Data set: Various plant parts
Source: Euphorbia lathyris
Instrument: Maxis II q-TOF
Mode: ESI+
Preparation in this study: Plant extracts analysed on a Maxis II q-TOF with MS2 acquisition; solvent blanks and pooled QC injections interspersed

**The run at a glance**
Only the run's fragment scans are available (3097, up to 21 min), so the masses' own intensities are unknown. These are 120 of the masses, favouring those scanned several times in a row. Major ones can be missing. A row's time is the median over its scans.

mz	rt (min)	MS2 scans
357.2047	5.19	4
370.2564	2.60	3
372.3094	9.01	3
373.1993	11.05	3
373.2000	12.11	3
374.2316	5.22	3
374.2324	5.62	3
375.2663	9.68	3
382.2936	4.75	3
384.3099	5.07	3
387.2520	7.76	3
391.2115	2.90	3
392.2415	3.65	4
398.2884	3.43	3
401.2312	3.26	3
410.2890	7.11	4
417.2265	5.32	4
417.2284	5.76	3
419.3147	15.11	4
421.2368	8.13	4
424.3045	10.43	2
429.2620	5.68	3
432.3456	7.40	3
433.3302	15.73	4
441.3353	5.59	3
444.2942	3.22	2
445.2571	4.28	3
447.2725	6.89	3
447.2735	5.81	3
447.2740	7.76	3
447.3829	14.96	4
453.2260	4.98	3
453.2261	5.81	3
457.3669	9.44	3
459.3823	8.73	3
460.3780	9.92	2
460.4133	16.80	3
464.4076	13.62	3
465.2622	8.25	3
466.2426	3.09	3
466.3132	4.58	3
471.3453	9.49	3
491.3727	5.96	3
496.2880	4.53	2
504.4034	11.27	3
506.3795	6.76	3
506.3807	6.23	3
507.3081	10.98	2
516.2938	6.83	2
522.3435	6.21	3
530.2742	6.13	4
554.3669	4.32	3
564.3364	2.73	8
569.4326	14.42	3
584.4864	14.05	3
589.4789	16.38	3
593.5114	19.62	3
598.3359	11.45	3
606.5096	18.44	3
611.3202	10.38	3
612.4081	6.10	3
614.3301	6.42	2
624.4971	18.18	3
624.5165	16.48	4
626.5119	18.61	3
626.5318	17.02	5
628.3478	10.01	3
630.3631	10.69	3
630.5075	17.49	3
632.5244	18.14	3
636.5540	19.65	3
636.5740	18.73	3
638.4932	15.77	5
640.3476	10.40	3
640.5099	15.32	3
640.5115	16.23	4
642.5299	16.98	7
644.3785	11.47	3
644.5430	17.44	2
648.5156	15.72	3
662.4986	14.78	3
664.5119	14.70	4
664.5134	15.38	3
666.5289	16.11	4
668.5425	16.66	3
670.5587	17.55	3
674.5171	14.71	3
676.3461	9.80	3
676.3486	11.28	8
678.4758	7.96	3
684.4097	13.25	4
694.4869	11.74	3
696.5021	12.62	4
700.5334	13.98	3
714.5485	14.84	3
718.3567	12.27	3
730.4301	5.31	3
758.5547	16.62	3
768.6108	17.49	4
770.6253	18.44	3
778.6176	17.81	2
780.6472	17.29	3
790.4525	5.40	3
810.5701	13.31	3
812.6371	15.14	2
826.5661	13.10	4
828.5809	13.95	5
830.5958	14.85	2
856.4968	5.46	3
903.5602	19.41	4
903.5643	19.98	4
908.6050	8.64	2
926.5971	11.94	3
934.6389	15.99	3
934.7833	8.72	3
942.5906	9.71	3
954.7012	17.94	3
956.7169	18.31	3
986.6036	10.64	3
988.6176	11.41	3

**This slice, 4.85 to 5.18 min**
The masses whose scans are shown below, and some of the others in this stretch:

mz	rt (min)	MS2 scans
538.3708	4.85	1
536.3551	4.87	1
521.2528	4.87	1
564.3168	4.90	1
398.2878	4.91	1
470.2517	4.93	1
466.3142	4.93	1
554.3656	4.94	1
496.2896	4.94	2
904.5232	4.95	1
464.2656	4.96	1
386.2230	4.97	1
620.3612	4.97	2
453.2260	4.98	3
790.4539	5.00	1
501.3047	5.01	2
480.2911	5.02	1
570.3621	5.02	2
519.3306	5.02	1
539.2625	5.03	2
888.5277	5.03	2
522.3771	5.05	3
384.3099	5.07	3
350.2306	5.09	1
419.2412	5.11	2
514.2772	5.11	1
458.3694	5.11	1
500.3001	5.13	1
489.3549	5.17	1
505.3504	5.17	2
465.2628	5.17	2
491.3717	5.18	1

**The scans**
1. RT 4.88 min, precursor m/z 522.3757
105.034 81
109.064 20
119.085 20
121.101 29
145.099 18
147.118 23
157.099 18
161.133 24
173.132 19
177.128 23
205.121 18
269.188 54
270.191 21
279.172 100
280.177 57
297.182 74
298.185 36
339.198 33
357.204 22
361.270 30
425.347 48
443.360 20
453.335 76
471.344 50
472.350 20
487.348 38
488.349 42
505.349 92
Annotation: Ion formula C30H52NO6+; adduct and structure open.

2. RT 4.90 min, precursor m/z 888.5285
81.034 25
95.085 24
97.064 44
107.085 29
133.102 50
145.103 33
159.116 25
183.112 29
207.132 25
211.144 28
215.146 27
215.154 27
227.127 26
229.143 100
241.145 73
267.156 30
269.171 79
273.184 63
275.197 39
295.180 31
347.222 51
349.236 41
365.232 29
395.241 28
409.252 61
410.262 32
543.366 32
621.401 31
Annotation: Ion formula probably C45H78NO16+. Estimated probability 0.58.
Peak formulas, by exact mass: 95.085 C7H11+ | 97.064 C6H9O+ | 107.085 C8H11+ | 159.116 C12H15+ | 227.127 C12H19O4+ | 229.143 C12H21O4+ | 241.145 C16H19NO+• | 273.184 C18H25O2+ | 347.222 C24H29NO+• | 349.236 C21H33O4+ | 395.241 C22H35O6+ | 409.252 C30H33O+ | 410.262 C23H38O6+• | 543.366 C33H51O6+

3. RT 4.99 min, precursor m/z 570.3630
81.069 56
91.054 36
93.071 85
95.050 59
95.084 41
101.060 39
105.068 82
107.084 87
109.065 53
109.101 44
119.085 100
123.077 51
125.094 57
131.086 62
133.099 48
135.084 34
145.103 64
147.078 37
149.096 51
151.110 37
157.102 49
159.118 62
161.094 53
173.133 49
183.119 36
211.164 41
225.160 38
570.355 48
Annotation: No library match. No formula scored well. Fragments with one fitting formula: 149.096 C10H13O+, 131.086 C10H11+, 119.085 C9H11+, 109.101 C8H13+, 101.060 C5H9O2+, 91.054 C7H7+, 81.069 C6H9+.

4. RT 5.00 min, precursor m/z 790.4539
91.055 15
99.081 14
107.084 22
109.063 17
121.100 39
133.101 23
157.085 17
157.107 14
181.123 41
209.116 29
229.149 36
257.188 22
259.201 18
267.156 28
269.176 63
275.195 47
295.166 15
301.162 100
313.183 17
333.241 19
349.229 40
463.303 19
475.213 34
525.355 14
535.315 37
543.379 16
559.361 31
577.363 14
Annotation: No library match. No formula scored well. Fragments with one fitting formula: 157.107 C6H13N4O+, 99.081 C6H11O+.

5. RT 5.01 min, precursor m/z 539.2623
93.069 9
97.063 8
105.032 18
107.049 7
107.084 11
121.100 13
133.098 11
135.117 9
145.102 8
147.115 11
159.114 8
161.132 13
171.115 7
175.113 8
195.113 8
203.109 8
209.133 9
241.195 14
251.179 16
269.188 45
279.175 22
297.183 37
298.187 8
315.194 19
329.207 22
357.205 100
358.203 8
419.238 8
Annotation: C31H39O8+; most likely C31H38O8 as [M+H]+. No structure assigned. Estimated probability 0.79.
Peak formulas, by exact mass: 93.069 C7H9+ | 97.063 C6H9O+ | 105.032 C7H5O+ | 107.049 C7H7O+ | 107.084 C8H11+ | 135.117 C10H15+ | 171.115 C13H15+ | 241.195 C18H25+ | 251.179 C19H23+ | 269.188 C19H25O+ | 297.183 C20H25O2+ | 315.194 C20H27O3+ | 329.207 C21H29O3+ | 357.205 C22H29O4+ | 419.238 C24H35O6+

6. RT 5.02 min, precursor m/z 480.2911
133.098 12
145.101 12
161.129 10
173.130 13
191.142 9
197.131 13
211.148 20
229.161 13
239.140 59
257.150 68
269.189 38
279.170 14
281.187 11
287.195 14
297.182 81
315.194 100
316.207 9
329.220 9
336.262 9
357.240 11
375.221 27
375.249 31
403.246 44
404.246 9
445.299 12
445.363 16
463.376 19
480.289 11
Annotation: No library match. No formula scored well. Fragments with one fitting formula: 145.101 C11H13+.

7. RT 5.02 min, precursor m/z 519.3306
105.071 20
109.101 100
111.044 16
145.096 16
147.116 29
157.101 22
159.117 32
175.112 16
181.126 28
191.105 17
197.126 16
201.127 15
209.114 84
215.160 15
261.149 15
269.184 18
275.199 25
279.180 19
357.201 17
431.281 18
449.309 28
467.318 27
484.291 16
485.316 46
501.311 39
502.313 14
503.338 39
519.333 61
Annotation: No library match. No formula scored well. Precursor loses H2O + NH3 to 484.291. Fragments with one fitting formula: 157.101 C12H13+, 147.116 C11H15+, 145.096 C6H13N2O2+, 111.044 C6H7O2+, 109.101 C8H13+.

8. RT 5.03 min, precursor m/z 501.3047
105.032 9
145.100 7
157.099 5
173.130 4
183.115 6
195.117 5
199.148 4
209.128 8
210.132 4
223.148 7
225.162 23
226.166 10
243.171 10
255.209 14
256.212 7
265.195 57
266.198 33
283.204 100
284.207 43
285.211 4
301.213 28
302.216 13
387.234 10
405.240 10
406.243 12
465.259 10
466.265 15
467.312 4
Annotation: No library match. No formula scored well. Precursor loses H2O + NH3 to 466.265. Fragments with one fitting formula: 145.100 C11H13+.

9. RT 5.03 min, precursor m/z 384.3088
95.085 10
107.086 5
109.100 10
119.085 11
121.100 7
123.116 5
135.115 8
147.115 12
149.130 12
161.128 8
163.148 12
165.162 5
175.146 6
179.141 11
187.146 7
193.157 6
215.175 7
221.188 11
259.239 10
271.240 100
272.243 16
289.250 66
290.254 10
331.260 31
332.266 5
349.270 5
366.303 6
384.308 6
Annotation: C22H42NO4+; most likely C22H38O4 as [M+NH4]+. No structure assigned. Estimated probability 0.99. Class: Prenol lipids.
Peak formulas, by exact mass: 95.085 C7H11+ | 109.100 C8H13+ | 119.085 C9H11+ | 123.116 C9H15+ | 135.115 C10H15+ | 147.115 C11H15+ | 163.148 C12H19+ | 165.162 C12H21+ | 175.146 C13H19+ | 179.141 C12H19O+ | 187.146 C14H19+ | 193.157 C13H21O+ | 221.188 C15H25O+ | 271.240 C20H31+ | 289.250 C20H33O+ | 331.260 C22H35O2+ loss of 2 H2O + NH3 | 349.270 C22H37O3+ loss of H2O + NH3 | 384.308 precursor

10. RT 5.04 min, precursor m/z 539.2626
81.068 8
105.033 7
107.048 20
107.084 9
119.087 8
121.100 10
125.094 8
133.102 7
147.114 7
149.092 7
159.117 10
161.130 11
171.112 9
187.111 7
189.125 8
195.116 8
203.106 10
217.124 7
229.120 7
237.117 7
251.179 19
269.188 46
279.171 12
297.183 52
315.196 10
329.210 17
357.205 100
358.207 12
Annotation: C31H39O8+; most likely C31H38O8 as [M+H]+. No structure assigned. Estimated probability 0.80. Class: Prenol lipids.
Peak formulas, by exact mass: 105.033 C7H5O+ | 107.048 C7H7O+ | 107.084 C8H11+ | 125.094 C8H13O+ | 187.111 C13H15O+ | 195.116 C15H15+ | 203.106 C13H15O2+ | 229.120 C15H17O2+ | 251.179 C19H23+ | 269.188 C19H25O+ | 279.171 C20H23O+ | 297.183 C20H25O2+ | 329.210 C21H29O3+ | 357.205 C22H29O4+

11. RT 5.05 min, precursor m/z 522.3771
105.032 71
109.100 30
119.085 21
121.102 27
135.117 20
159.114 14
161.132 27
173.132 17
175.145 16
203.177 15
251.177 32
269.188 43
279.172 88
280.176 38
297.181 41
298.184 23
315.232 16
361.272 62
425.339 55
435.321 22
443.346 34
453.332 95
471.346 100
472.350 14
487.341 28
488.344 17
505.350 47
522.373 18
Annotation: C30H52NO6+; most likely C30H48O6 as [M+NH4]+. No structure assigned.

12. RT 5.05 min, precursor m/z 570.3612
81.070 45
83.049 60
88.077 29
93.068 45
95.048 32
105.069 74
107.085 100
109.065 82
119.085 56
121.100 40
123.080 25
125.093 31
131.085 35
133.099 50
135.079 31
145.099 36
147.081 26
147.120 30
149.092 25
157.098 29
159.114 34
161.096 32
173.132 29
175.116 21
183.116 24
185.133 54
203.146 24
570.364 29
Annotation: C30H52NO9+; most likely C30H48O9 as [M+NH4]+. No structure assigned. Estimated probability 0.92.
Peak formulas, by exact mass: 81.070 C6H9+ | 83.049 C5H7O+ | 93.068 C7H9+ | 95.048 C6H7O+ | 105.069 C8H9+ | 107.085 C8H11+ | 109.065 C7H9O+ | 119.085 C9H11+ | 123.080 C8H11O+ | 131.085 C10H11+ | 135.079 C9H11O+ | 161.096 C11H13O+ | 173.132 C13H17+ | 183.116 C14H15+ | 185.133 C14H17+ | 570.364 precursor

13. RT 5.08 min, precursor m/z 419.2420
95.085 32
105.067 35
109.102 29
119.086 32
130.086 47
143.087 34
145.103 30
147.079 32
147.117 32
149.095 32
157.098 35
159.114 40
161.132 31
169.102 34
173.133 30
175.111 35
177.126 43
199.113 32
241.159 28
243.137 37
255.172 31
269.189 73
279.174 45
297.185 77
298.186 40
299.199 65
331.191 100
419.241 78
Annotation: Ion formula probably C24H35O6+.

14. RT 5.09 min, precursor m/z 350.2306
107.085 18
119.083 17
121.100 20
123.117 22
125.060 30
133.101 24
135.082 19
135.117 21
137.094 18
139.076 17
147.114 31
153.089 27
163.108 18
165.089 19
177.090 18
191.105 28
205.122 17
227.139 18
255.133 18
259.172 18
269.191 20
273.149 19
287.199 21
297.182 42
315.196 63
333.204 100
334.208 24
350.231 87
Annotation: C20H32NO4+; most likely C20H28O4 as [M+NH4]+. No structure assigned.

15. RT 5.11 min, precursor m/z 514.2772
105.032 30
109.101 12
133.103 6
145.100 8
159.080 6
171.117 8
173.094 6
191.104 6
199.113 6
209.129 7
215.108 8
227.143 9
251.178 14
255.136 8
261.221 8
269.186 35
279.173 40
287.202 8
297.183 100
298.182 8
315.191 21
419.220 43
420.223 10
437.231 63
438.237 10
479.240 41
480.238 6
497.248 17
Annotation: C29H40NO7+; most likely C29H36O7 as [M+NH4]+. No structure assigned. Estimated probability 0.97. Class: Prenol lipids.
Peak formulas, by exact mass: 105.032 C7H5O+ | 109.101 C8H13+ | 145.100 C11H13+ | 159.080 C11H11O+ | 171.117 C13H15+ | 173.094 C12H13O+ | 227.143 C16H19O+ | 251.178 C19H23+ | 255.136 C17H19O2+ | 261.221 C18H29O+ | 279.173 C20H23O+ | 297.183 C20H25O2+ | 298.182 C12H28NO7+ | 419.220 C27H31O4+ | 437.231 C27H33O5+ loss of C2H7NO2 | 479.240 C29H35O6+ loss of H2O + NH3 | 480.238 C28H34NO6+ | 497.248 C29H37O7+ loss of NH3

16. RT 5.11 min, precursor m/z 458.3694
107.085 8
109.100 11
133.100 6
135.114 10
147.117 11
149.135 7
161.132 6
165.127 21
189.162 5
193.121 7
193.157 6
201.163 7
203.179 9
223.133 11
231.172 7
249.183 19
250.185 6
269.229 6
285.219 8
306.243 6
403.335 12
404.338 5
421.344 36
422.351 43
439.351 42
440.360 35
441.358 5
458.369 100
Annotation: Ion formula probably C30H49O3+. What was isolated is the M+1 isotope of that ion. Estimated probability 0.72.

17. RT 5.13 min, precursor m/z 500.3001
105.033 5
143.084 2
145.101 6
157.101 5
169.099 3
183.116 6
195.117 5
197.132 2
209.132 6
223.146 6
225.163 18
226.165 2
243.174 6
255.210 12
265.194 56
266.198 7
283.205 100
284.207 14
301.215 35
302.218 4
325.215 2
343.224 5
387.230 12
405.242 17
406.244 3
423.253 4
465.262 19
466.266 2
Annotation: C29H42NO6+; most likely C29H38O6 as [M+NH4]+. No structure assigned. Estimated probability 0.99. Class: Prenol lipids.
Peak formulas, by exact mass: 105.033 C7H5O+ | 145.101 C11H13+ | 157.101 C12H13+ | 183.116 C14H15+ | 195.117 C15H15+ | 209.132 C16H17+ | 223.146 C17H19+ | 225.163 C17H21+ | 243.174 C17H23O+ | 255.210 C19H27+ | 265.194 C20H25+ | 283.205 C20H27O+ | 301.215 C20H29O2+ | 343.224 C22H31O3+ | 387.230 C27H31O2+ | 405.242 C27H33O3+ | 465.262 C29H37O5+ loss of H2O + NH3

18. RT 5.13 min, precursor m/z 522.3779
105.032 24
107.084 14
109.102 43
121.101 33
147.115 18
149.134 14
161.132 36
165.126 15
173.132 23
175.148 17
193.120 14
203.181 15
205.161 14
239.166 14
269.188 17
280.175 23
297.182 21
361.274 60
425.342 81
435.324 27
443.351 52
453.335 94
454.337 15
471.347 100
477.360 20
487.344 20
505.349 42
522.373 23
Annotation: Ion formula C30H52NO6+; adduct and structure open. Estimated probability 0.98.
Peak formulas, by exact mass: 107.084 C8H11+ | 109.102 C8H13+ | 147.115 C11H15+ | 165.126 C11H17O+ | 173.132 C13H17+ | 175.148 C13H19+ | 193.120 C12H17O2+ | 239.166 C17H21N+• | 269.188 C19H25O+ | 280.175 C12H26NO6+ | 361.274 C23H37O3+ | 425.342 C29H45O2+ | 443.351 C29H47O3+ loss of CH5NO3 | 505.349 C30H49O6+ loss of NH3 | 522.373 precursor

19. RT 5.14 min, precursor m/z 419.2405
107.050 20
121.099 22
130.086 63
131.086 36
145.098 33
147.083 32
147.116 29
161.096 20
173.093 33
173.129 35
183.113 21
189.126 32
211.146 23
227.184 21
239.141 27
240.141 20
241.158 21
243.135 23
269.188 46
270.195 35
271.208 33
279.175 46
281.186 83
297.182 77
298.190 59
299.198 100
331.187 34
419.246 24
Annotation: C24H35O6+; most likely C24H34O6 as [M+H]+. No structure assigned.

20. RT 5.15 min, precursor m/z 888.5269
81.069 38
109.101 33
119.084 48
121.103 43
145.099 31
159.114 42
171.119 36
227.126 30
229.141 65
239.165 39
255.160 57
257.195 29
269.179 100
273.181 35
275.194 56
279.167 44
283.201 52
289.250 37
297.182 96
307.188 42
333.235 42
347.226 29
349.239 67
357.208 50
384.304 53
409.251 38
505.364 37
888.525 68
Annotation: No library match. No formula scored well. Fragments with one fitting formula: 119.084 C9H11+, 109.101 C8H13+, 81.069 C6H9+.

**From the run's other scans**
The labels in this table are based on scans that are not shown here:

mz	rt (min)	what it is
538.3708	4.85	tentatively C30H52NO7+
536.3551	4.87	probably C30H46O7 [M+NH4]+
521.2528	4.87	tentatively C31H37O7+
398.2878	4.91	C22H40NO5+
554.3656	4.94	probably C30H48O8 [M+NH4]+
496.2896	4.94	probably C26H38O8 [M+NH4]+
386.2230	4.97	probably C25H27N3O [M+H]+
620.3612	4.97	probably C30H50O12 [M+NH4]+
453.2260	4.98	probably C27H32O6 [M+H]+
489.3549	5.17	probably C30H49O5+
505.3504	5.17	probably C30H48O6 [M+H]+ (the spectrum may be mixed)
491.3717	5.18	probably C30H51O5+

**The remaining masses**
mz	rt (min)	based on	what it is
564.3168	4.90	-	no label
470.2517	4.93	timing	probably [M+NH4]+ of the molecule that gives 453.2260 (C27H32O6)
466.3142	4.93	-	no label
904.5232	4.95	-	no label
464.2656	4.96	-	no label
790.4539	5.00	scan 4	no label
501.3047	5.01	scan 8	no label
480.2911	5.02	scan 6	no label
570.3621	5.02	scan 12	probably C30H48O9 [M+NH4]+
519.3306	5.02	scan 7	no label
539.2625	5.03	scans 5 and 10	probably C31H38O8 [M+H]+
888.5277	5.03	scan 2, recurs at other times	tentatively C45H78NO16+ (perhaps background, or a peak's tail)
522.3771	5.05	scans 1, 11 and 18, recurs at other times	probably C30H48O6 [M+NH4]+ (perhaps background, or a peak's tail)
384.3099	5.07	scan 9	probably C22H38O4 [M+NH4]+
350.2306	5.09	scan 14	probably C20H28O4 [M+NH4]+
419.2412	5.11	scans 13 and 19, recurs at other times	probably C24H34O6 [M+H]+ (perhaps background, or a peak's tail)
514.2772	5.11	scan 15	probably C29H36O7 [M+NH4]+
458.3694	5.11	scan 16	perhaps an isotope peak of C30H49O3+
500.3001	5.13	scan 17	probably C29H38O6 [M+NH4]+
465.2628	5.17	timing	probably [M+H-H2O]+ of the molecule that gives 500.3001 (C29H38O6)

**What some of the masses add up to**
- At 4.98 min, 2 masses probably come from one molecule, C27H32O6: 453.2260 [M+H]+ and 470.2517 [M+NH4]+.
- At 5.13 min, 2 masses probably come from one molecule, C29H38O6: 500.3001 [M+NH4]+ and 465.2628 [M+H-H2O]+.